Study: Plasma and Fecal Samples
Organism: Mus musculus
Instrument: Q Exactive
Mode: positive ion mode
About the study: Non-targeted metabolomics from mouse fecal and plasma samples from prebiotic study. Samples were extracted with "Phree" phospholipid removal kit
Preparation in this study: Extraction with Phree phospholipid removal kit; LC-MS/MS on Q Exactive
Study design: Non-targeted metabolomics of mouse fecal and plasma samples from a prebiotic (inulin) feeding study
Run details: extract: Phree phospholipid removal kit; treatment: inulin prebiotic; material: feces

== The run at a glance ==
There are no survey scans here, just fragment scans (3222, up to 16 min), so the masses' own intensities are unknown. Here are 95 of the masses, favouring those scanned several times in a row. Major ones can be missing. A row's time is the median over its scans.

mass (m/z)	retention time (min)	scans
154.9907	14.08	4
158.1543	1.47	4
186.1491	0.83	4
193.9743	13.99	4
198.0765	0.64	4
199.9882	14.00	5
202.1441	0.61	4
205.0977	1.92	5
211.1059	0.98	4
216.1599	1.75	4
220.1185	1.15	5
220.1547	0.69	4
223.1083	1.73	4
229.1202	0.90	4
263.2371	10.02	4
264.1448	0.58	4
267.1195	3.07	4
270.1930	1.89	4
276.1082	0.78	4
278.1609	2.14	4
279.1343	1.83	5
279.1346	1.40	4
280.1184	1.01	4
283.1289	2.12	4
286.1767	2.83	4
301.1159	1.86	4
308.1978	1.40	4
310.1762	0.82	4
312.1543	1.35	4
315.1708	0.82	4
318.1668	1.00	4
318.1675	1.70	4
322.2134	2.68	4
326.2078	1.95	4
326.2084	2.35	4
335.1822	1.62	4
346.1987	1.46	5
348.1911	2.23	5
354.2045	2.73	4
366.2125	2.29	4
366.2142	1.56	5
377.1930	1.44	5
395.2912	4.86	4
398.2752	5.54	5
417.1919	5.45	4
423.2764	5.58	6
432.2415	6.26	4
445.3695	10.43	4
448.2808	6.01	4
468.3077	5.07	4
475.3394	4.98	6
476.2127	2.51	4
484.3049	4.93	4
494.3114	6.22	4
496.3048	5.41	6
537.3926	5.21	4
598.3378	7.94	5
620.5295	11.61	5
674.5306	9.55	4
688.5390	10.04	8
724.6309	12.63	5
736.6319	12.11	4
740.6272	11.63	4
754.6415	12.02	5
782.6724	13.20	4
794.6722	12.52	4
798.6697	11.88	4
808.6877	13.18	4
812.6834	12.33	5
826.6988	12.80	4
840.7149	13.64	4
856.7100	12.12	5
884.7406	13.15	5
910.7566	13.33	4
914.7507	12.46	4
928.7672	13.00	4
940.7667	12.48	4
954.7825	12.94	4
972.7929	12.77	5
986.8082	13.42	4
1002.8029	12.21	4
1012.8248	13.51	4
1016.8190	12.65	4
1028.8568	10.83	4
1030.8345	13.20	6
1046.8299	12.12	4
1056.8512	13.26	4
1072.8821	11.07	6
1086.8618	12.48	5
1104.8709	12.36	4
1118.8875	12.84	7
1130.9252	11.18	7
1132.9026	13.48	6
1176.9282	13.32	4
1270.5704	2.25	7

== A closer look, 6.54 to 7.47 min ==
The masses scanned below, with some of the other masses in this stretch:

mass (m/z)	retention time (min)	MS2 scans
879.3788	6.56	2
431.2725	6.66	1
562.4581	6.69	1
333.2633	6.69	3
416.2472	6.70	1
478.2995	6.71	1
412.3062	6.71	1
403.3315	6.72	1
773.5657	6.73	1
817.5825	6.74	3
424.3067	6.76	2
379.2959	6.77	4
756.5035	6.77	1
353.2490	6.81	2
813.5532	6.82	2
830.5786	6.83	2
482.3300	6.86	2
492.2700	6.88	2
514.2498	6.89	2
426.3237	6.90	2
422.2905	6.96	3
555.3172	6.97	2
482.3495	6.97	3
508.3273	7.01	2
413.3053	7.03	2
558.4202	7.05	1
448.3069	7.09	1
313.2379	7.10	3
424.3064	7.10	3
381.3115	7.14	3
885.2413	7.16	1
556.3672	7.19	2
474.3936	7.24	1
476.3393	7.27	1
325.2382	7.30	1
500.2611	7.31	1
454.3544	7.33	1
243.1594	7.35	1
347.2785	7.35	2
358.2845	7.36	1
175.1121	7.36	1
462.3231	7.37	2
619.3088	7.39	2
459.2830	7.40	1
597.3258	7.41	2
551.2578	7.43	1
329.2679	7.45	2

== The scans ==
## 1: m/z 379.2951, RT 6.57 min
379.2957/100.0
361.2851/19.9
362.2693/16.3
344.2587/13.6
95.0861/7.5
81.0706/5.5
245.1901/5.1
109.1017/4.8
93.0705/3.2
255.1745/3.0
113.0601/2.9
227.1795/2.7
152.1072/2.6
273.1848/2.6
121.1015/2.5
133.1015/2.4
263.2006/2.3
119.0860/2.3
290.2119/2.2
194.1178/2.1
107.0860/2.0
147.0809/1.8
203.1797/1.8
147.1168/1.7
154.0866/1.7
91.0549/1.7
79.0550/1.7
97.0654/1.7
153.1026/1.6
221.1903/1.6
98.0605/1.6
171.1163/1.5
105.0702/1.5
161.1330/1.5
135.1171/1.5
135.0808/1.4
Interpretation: Composition C22H39N2O3+; not identified further. A better scan would help confirm this.
Assigned peaks: 379.2957 = C22H39N2O3+ precursor; 362.2693 = C22H36NO3+; 361.2851 = C22H37N2O2+; 344.2587 = C22H34NO2+; 290.2119 = C18H28NO2+; 263.2006 = C17H27O2+; 245.1901 = C17H25O+; 221.1903 = C15H25O+; 203.1797 = C15H23+; 194.1178 = C11H16NO2+; 171.1163 = C13H15+; 161.1330 = C12H17+; 154.0866 = C8H12NO2+; 153.1026 = C8H13N2O+; 152.1072 = C9H14NO+; 147.1168 = C11H15+; 147.0809 = C10H11O+; 135.1171 = C10H15+; 135.0808 = C9H11O+; 133.1015 = C10H13+; 121.1015 = C9H13+; 119.0860 = C9H11+; 113.0601 = C6H9O2+; 109.1017 = C8H13+; 107.0860 = C8H11+; 105.0702 = C8H9+; 98.0605 = C5H8NO+; 97.0654 = C6H9O+; 95.0861 = C7H11+; 93.0705 = C7H9+; 91.0549 = C7H7+; 81.0706 = C6H9+; 79.0550 = C6H7+

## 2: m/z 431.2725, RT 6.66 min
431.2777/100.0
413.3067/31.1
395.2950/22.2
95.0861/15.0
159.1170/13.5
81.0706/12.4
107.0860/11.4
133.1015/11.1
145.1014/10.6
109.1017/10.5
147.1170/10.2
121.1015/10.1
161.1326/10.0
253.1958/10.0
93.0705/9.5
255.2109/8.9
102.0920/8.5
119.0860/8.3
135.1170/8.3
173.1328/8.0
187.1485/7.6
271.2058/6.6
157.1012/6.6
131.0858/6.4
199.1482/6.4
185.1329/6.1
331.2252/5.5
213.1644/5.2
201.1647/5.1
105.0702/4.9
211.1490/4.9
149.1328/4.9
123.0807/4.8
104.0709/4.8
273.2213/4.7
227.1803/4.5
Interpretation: Neutral losses: HCl to 395.2950. Low-mass fragments fit 173.1328 C13H17+, 161.1326 C12H17+, 159.1170 C12H15+, 157.1012 C12H13+, 149.1328 C11H17+, 147.1170 C11H15+, 145.1014 C11H13+, 135.1170 C10H15+, 133.1015 C10H13+, 131.0858 C10H11+, 123.0807 C8H11O+, 121.1015 C9H13+, 119.0860 C9H11+, 109.1017 C8H13+, 107.0860 C8H11+, 105.0702 C8H9+, 104.0709 C4H10NO2+, 102.0920 C5H12NO+, 95.0861 C7H11+, 93.0705 C7H9+, 81.0706 C6H9+.

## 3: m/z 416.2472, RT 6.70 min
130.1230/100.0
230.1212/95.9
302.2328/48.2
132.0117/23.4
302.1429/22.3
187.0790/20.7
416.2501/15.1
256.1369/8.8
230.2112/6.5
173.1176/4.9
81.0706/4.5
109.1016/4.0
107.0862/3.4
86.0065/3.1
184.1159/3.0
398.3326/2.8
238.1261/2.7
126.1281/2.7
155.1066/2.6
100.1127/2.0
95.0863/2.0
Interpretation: Formula candidates: C21H38NO5S+ 0.83. If right, neutral C21H37NO5S, [M+H]+. Under C21H38NO5S+: assigned ions: 302.2328 C16H32NO4+, 302.1429 C14H24NO4S+, 256.1369 C13H22NO2S+, 230.2112 C13H28NO2+, 230.1212 C11H20NO2S+, 187.0790 C9H15O2S+, 173.1176 C9H17O3+, 132.0117 C4H6NO2S+, 130.1230 C7H16NO+, 109.1016 C8H13+, 81.0706 C6H9+.

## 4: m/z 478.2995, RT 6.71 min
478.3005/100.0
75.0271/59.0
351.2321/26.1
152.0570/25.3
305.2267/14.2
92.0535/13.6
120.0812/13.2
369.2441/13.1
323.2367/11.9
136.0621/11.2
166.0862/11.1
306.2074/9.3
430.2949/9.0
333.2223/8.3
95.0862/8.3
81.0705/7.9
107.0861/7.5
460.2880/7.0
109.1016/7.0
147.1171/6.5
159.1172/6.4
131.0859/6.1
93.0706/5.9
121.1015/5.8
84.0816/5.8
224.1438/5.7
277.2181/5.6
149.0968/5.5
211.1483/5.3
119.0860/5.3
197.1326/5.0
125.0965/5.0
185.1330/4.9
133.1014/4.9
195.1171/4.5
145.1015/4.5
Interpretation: Neutral losses: H2O to 460.2880. Low-mass fragments fit 159.1172 C12H15+, 149.0968 C10H13O+, 147.1171 C11H15+, 145.1015 C11H13+, 136.0621 C5H6N5+, 133.1014 C10H13+, 131.0859 C10H11+, 125.0965 C8H13O+, 121.1015 C9H13+, 120.0812 C8H10N+, 119.0860 C9H11+, 109.1016 C8H13+, 107.0861 C8H11+, 95.0862 C7H11+, 93.0706 C7H9+, 84.0816 C5H10N+, 81.0705 C6H9+.

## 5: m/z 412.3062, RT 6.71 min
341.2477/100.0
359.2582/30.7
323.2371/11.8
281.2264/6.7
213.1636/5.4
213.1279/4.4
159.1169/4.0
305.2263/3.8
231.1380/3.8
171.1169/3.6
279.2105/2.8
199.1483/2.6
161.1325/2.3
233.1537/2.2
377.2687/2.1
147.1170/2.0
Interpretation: Tentatively Norcholic acid, CC(CC(=O)O)C1CCC2C3C(O)CC4CC(O)CCC4(C)C3CC(O)C12C (C23H38O5, [M+NH4]+). Class: Steroids and steroid derivatives.
Candidates for C23H38O5 [M+NH4]+, with the chance of each: 53% Norcholic acid, CC(CC(=O)O)C1CCC2C3C(O)CC4CC(O)CCC4(C)C3CC(O)C12C; 8% CC(CCC(=O)O)C1CCC2C1C(O)CC1C2C(O)CC2CC(O)CCC21C; 5% CC(CCC(=O)O)C1CCC2C3C(O)CC4CC(O)CCC4C3CC(O)C12C; 4% Noravicholic acid, CC(CC(=O)O)C1C(O)CC2C3C(O)CC4CC(O)CCC4(C)C3CCC21C; 4% CC(CCC(=O)O)C1C(O)CC2C1CCC1C2C(O)CC2CC(O)CCC21C; 26% something else
Assigned peaks: 359.2582 = C23H35O3+; 341.2477 = C23H33O2+; 323.2371 = C23H31O+; 281.2264 = C21H29+; 213.1636 = C16H21+; 213.1279 = C15H17O+

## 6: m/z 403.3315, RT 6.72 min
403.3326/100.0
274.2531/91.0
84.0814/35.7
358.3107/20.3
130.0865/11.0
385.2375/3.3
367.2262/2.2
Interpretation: Neutral losses: CH3NO to 358.3107. Formula candidates: C25H43N2O2+ 0.82. If right, neutral C25H42N2O2, [M+H]+. Under C25H43N2O2+: fragments: 358.3107 C24H40NO+, 274.2531 C19H32N+, 130.0865 C6H12NO2+, 84.0814 C5H10N+.

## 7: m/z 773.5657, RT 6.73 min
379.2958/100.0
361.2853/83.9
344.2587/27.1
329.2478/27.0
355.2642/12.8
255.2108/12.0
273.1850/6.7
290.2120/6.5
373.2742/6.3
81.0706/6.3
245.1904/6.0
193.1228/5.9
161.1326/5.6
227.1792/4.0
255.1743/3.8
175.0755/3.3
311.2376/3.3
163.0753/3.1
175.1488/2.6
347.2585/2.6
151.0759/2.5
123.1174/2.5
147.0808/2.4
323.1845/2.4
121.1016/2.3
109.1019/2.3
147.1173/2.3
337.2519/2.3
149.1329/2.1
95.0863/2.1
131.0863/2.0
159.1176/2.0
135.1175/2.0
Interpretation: Low-mass fragments fit 161.1326 C12H17+, 81.0706 C6H9+.

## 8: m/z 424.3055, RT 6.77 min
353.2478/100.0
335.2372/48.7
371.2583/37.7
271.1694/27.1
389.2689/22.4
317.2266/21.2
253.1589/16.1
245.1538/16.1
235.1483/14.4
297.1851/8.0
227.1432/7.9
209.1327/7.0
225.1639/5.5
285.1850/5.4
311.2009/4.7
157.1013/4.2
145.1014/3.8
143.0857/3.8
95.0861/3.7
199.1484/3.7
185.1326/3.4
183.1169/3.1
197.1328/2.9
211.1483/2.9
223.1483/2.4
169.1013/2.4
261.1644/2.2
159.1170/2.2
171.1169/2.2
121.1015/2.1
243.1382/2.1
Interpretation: Tentatively 7-Ketodeoxycholic acid, CC(CCC(=O)O)C1CCC2C3C(=O)CC4CC(O)CCC4(C)C3CC(O)C12C (C24H38O5, [M+NH4]+).
Candidates for C24H38O5 [M+NH4]+, with the chance of each: 66% 7-Ketodeoxycholic acid, CC(CCC(=O)O)C1CCC2C3C(=O)CC4CC(O)CCC4(C)C3CC(O)C12C; 34% something else
Assigned peaks: 389.2689 = C24H37O4+; 371.2583 = C24H35O3+; 353.2478 = C24H33O2+; 335.2372 = C24H31O+; 311.2009 = C21H27O2+; 227.1432 = C16H19O+; 225.1639 = C17H21+; 209.1327 = C16H17+; 157.1013 = C12H13+

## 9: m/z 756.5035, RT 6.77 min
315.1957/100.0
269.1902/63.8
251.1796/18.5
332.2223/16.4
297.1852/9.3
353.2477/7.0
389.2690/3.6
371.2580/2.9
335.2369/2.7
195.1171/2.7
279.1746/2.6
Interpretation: Formula candidates: C37H75NO12P+ 0.51; C42H71NNaO9+ 0.23; C44H70NO9+ 0.18. Under C37H75NO12P+: assigned ions: 332.2223 C20H30NO3+, 315.1957 C20H27O3+, 297.1852 C20H25O2+, 269.1902 C19H25O+, 251.1796 C19H23+.

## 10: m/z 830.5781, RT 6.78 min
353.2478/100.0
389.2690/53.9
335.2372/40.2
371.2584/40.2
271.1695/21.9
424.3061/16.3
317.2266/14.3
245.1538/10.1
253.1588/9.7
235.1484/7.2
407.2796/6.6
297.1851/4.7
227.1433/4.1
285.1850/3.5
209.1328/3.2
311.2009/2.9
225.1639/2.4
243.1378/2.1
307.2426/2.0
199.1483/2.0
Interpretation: Comes out with scan 8, and together they fit one molecule, C24H38O5, as [M+NH4]+ there and [2M+NH4]+ here. Going by this scan only: Likely 3-Dehydrocholic acid, CC(CCC(=O)O)C1CCC2C3C(O)CC4CC(=O)CCC4(C)C3CC(O)C12C or a close isomer (C24H38O5, [2M+NH4]+). Class: Steroids and steroid derivatives. Another ion of the same compound would help confirm this.
Assigned peaks: 424.3061 = C24H42NO5+; 407.2796 = C24H39O5+; 389.2690 = C24H37O4+; 371.2584 = C24H35O3+; 353.2478 = C24H33O2+; 335.2372 = C24H31O+; 317.2266 = C24H29+; 297.1851 = C20H25O2+; 271.1695 = C18H23O2+; 253.1588 = C18H21O+; 245.1538 = C16H21O2+; 235.1484 = C18H19+; 227.1433 = C16H19O+

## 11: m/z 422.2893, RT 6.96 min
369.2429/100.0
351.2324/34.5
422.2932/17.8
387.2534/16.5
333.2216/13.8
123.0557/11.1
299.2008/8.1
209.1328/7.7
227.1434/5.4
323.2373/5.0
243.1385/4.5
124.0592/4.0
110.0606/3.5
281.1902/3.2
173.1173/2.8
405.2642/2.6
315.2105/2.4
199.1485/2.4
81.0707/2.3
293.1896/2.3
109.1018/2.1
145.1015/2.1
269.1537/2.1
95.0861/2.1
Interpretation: [M+NH4]+ of C24H36O5; a weak lead is 3a-7,12-diketo-cholanic-acid, CC(CCC(=O)O)C1CCC2C3C(=O)CC4CC(O)CCC4(C)C3CC(=O)C12C or something close to it. Class: Steroids and steroid derivatives.
Candidates for C24H36O5 [M+NH4]+, with the chance of each: 45% 3a-7,12-diketo-cholanic-acid, CC(CCC(=O)O)C1CCC2C3C(=O)CC4CC(O)CCC4(C)C3CC(=O)C12C; 55% something else
Assigned peaks: 422.2932 = C24H40NO5+ precursor; 387.2534 = C24H35O4+; 369.2429 = C24H33O3+; 351.2324 = C24H31O2+; 333.2216 = C24H29O+; 323.2373 = C23H31O+; 227.1434 = C16H19O+; 209.1328 = C16H17+

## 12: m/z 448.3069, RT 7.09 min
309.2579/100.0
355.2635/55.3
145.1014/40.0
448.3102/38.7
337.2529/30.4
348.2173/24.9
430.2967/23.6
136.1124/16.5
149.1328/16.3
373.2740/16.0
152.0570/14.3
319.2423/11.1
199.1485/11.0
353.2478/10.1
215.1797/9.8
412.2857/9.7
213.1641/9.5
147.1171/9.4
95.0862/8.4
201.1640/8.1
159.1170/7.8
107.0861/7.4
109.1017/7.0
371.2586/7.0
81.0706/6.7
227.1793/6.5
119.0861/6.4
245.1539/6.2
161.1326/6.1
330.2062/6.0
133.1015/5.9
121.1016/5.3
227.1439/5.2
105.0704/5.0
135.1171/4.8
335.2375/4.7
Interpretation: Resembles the [M+H]+ spectrum of 12-Ketolithocholic acid (CC(CCC(=O)O)C1CCC2C3CCC4CC(O)CCC4(C)C3CC(=O)C12C, m/z 391.2843); the precursor differs by +C2H3NO. So [M+H]+ of C26H41NO5. Reads as a glycine residue added. The formula is firmer than the structure.
Assigned peaks: 448.3102 = C26H42NO5+ precursor; 430.2967 = C26H40NO4+; 412.2857 = C26H38NO3+; 373.2740 = C24H37O3+; 355.2635 = C24H35O2+; 337.2529 = C24H33O+; 330.2062 = C20H28NO3+; 319.2423 = C24H31+; 309.2579 = C23H33+; 245.1539 = C16H21O2+; 227.1793 = C17H23+; 227.1439 = C16H19O+; 215.1797 = C16H23+; 213.1641 = C16H21+; 201.1640 = C15H21+; 199.1485 = C15H19+; 161.1326 = C12H17+; 159.1170 = C12H15+; 149.1328 = C11H17+; 147.1171 = C11H15+; 145.1014 = C11H13+; 135.1171 = C10H15+; 133.1015 = C10H13+; 121.1016 = C9H13+; 119.0861 = C9H11+; 109.1017 = C8H13+; 107.0861 = C8H11+; 105.0704 = C8H9+; 95.0862 = C7H11+; 81.0706 = C6H9+

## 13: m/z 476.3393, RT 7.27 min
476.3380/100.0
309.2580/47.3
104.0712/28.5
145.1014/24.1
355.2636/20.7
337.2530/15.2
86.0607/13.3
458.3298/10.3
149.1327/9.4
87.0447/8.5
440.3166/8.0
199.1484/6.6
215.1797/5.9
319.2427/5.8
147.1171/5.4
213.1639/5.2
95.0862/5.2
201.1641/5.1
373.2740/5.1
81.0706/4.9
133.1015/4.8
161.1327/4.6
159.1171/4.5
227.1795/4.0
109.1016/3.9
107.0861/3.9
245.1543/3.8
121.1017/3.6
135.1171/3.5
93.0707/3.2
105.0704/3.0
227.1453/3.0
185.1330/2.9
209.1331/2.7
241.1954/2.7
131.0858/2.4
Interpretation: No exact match. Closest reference: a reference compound, CC(CCC(=O)OCC(C)(C)N)C1CCC2C3CCC4CC(O)CCC4(C)C3CC(=O)C12C ([M+H]+ 462.3578), shifted by +13.9793 (+O -H2). Formula C28H45NO5, [M+H]+. Reads as CH2 oxidized to a carbonyl. The link is tentative.
Assigned peaks: 476.3380 = C28H46NO5+ precursor; 458.3298 = C28H44NO4+; 440.3166 = C28H42NO3+; 373.2740 = C24H37O3+; 355.2636 = C24H35O2+; 309.2580 = C23H33+; 245.1543 = C16H21O2+; 241.1954 = C18H25+; 227.1795 = C17H23+; 215.1797 = C16H23+; 213.1639 = C16H21+; 201.1641 = C15H21+; 199.1484 = C15H19+; 185.1330 = C14H17+; 161.1327 = C12H17+; 159.1171 = C12H15+; 149.1327 = C11H17+; 147.1171 = C11H15+; 145.1014 = C11H13+; 135.1171 = C10H15+; 133.1015 = C10H13+; 131.0858 = C10H11+; 121.1017 = C9H13+; 109.1016 = C8H13+; 107.0861 = C8H11+; 105.0704 = C8H9+; 104.0712 = C4H10NO2+; 95.0862 = C7H11+; 86.0607 = C4H8NO+

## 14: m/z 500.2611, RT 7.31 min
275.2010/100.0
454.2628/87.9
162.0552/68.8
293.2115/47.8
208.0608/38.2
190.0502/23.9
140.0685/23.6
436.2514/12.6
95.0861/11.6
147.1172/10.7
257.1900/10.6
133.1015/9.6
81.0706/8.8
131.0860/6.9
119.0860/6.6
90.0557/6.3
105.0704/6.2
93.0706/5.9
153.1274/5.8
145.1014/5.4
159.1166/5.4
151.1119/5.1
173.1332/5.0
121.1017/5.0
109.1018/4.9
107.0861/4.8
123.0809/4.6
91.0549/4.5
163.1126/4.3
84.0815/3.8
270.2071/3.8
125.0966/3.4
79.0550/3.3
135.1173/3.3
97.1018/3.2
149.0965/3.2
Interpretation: Low-mass fragments fit 159.1166 C12H15+, 147.1172 C11H15+, 145.1014 C11H13+, 133.1015 C10H13+, 131.0860 C10H11+, 119.0860 C9H11+, 105.0704 C8H9+, 95.0861 C7H11+, 93.0706 C7H9+, 90.0557 C3H8NO2+, 81.0706 C6H9+.

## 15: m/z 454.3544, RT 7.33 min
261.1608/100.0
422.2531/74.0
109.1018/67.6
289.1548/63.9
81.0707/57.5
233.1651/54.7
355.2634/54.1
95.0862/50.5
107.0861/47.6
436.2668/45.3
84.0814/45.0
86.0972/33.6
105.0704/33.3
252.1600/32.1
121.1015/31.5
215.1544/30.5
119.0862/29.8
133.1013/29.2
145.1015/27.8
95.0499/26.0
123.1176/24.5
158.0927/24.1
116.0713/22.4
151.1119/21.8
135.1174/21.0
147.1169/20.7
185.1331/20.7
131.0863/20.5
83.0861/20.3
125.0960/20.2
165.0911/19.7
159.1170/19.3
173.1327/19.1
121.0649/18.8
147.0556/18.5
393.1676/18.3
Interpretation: Low-mass fragments fit 173.1327 C13H17+, 159.1170 C12H15+, 158.0927 C6H12N3O2+, 147.1169 C11H15+, 145.1015 C11H13+, 135.1174 C10H15+, 133.1013 C10H13+, 131.0863 C10H11+, 123.1176 C9H15+, 121.1015 C9H13+, 119.0862 C9H11+, 116.0713 C5H10NO2+, 109.1018 C8H13+, 107.0861 C8H11+, 105.0704 C8H9+, 95.0862 C7H11+, 95.0499 C6H7O+, 86.0972 C5H12N+, 84.0814 C5H10N+, 83.0861 C6H11+, 81.0707 C6H9+.

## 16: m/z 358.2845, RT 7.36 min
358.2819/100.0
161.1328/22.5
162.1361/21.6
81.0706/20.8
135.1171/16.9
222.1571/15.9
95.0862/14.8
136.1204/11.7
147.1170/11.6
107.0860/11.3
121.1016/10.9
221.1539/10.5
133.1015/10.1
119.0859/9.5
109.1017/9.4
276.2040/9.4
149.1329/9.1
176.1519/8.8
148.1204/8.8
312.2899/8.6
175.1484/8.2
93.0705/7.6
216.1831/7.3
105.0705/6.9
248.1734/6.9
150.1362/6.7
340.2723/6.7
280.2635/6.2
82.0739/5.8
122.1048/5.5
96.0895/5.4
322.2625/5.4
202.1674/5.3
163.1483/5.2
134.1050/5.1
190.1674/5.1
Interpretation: Neutral losses: 2 H2O to 322.2625. Low-mass fragments fit 163.1483 C12H19+, 161.1328 C12H17+, 149.1329 C11H17+, 147.1170 C11H15+, 135.1171 C10H15+, 133.1015 C10H13+, 121.1016 C9H13+, 119.0859 C9H11+, 109.1017 C8H13+, 107.0860 C8H11+, 105.0705 C8H9+, 95.0862 C7H11+, 93.0705 C7H9+, 81.0706 C6H9+.

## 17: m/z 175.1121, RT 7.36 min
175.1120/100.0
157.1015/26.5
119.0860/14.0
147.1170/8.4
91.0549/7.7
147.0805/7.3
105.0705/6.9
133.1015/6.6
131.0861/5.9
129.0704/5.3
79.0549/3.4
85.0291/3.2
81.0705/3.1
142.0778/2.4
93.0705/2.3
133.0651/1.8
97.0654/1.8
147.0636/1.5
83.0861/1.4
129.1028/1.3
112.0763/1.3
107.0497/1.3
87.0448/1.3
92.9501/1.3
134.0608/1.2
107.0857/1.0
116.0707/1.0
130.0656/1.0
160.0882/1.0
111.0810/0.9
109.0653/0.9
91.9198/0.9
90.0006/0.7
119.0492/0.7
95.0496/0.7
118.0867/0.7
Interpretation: Composition C12H15O+; not identified further. May be an in-source fragment.
Assigned peaks: 175.1120 = C12H15O+ precursor; 157.1015 = C12H13+; 147.1170 = C11H15+; 147.0805 = C10H11O+; 133.1015 = C10H13+; 133.0651 = C9H9O+; 131.0861 = C10H11+; 129.0704 = C10H9+; 119.0860 = C9H11+; 107.0497 = C7H7O+; 105.0705 = C8H9+; 97.0654 = C6H9O+; 93.0705 = C7H9+; 91.0549 = C7H7+; 83.0861 = C6H11+; 81.0705 = C6H9+; 79.0549 = C6H7+

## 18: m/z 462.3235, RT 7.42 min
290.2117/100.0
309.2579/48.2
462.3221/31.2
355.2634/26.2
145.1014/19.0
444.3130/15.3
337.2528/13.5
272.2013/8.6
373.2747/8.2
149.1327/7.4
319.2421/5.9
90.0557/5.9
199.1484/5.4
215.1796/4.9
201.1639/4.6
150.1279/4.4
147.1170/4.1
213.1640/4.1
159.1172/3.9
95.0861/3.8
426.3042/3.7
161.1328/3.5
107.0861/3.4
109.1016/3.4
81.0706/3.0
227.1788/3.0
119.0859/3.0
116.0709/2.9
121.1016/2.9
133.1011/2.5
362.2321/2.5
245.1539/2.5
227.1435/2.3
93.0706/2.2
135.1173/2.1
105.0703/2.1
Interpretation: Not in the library, but it fragments like methyl (3alpha)-3-hydroxy-12-oxocholan-24-oate (COC(=O)CCC(C)C1CCC2C3CCC4CC(O)CCC4(C)C3CC(=O)C12C) offset by +57.0215 = +C2H3NO. Formula C27H43NO5, [M+H]+. The formula is firmer than the structure.
Assigned peaks: 462.3221 = C27H44NO5+ precursor; 444.3130 = C27H42NO4+; 373.2747 = C24H37O3+; 355.2634 = C24H35O2+; 337.2528 = C24H33O+; 319.2421 = C24H31+; 309.2579 = C23H33+; 272.2013 = C18H26NO+; 245.1539 = C16H21O2+; 227.1435 = C16H19O+; 215.1796 = C16H23+; 213.1640 = C16H21+; 201.1639 = C15H21+; 199.1484 = C15H19+; 161.1328 = C12H17+; 159.1172 = C12H15+; 149.1327 = C11H17+; 147.1170 = C11H15+; 145.1014 = C11H13+; 135.1173 = C10H15+; 133.1011 = C10H13+; 121.1016 = C9H13+; 119.0859 = C9H11+; 109.1016 = C8H13+; 107.0861 = C8H11+; 105.0703 = C8H9+; 95.0861 = C7H11+; 93.0706 = C7H9+; 81.0706 = C6H9+

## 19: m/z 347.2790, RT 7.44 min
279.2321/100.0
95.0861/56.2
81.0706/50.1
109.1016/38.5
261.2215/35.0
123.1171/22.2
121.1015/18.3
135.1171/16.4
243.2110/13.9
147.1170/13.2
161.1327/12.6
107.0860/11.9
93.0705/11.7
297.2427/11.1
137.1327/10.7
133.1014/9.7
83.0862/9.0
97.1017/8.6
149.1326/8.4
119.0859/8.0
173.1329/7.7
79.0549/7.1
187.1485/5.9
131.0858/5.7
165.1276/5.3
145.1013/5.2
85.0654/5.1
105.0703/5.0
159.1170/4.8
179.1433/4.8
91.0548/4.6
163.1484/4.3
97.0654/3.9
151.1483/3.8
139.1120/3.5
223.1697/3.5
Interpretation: Ion C19H39O5+, likely [M+H]+ of C19H38O5; structure open. Class: Fatty Acyls.
Candidates for C19H38O5 [M+H]+, with the chance of each: 4% methyl 9,10,18-trihydroxyoctadecanoate, COC(=O)CCCCCCCC(O)C(O)CCCCCCCCO; 4% 9,18-dihydroxy-10-methoxyoctadecanoic acid, COC(CCCCCCCCO)C(O)CCCCCCCC(=O)O; 4% 10,18-dihydroxy-9-methoxyoctadecanoic acid, COC(CCCCCCCC(=O)O)C(O)CCCCCCCCO; 88% something else
Assigned peaks: 297.2427 = C18H33O3+; 279.2321 = C18H31O2+; 261.2215 = C18H29O+; 243.2110 = C18H27+; 187.1485 = C14H19+; 179.1433 = C12H19O+; 173.1329 = C13H17+; 165.1276 = C11H17O+; 163.1484 = C12H19+; 161.1327 = C12H17+; 159.1170 = C12H15+; 149.1326 = C11H17+; 147.1170 = C11H15+; 145.1013 = C11H13+; 137.1327 = C10H17+; 135.1171 = C10H15+; 133.1014 = C10H13+; 131.0858 = C10H11+; 123.1171 = C9H15+; 121.1015 = C9H13+; 119.0859 = C9H11+; 109.1016 = C8H13+; 107.0860 = C8H11+; 105.0703 = C8H9+; 97.1017 = C7H13+; 95.0861 = C7H11+; 93.0705 = C7H9+; 91.0548 = C7H7+; 85.0654 = C5H9O+; 83.0862 = C6H11+; 81.0706 = C6H9+; 79.0549 = C6H7+

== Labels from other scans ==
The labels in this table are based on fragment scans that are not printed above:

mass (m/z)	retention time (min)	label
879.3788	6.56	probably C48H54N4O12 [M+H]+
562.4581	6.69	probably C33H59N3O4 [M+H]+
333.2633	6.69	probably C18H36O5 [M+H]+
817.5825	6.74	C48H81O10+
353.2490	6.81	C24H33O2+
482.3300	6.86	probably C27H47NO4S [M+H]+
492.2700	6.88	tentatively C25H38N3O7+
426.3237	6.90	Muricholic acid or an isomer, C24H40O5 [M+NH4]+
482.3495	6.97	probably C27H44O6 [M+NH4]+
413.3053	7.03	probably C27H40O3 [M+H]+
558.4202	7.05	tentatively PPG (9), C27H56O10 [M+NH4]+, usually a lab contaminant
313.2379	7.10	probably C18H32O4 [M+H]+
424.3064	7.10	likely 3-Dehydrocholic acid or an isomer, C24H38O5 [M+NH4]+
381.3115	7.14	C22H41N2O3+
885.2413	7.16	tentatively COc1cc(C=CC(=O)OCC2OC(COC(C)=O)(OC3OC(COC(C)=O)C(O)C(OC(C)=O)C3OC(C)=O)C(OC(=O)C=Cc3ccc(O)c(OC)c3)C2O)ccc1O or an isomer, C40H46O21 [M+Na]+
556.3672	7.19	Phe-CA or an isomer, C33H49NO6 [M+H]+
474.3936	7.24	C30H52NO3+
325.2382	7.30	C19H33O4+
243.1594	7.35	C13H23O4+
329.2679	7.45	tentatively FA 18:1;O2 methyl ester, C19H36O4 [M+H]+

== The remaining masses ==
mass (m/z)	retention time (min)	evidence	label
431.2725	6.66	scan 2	unlabelled
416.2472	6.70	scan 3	unlabelled
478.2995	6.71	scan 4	unlabelled
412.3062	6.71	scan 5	tentatively Norcholic acid, C23H38O5 [M+NH4]+
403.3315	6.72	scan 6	unlabelled
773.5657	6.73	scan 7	unlabelled
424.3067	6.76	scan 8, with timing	tentatively 7-Ketodeoxycholic acid, C24H38O5 [M+NH4]+, though it may just be [M+NH4]+ of the molecule that gives 830.5786 (likely 3-Dehydrocholic acid or an isomer)
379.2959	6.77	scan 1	probably C22H39N2O3+
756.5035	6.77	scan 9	unlabelled
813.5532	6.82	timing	probably [2M+H]+ of the molecule that gives 830.5786 (likely 3-Dehydrocholic acid or an isomer)
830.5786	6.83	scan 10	likely 3-Dehydrocholic acid or an isomer, C24H38O5 [2M+NH4]+
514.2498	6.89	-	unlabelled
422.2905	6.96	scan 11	tentatively 3a-7,12-diketo-cholanic-acid or an isomer, C24H36O5 [M+NH4]+
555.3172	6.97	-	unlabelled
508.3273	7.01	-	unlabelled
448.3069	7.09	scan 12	probably C26H41NO5 [M+H]+
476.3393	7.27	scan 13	probably C28H45NO5 [M+H]+
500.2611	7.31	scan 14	unlabelled
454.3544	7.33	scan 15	unlabelled
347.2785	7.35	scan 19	probably C19H38O5 [M+H]+
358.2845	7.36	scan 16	unlabelled
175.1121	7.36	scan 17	C12H15O+
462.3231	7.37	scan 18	probably C27H43NO5 [M+H]+
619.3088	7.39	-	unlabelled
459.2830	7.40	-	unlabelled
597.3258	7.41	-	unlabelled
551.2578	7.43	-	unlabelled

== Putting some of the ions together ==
- At 6.83 min, 2 masses probably come from one molecule, likely 3-Dehydrocholic acid or an isomer (C24H38O5): 830.5786 [2M+NH4]+ and 813.5532 [2M+H]+.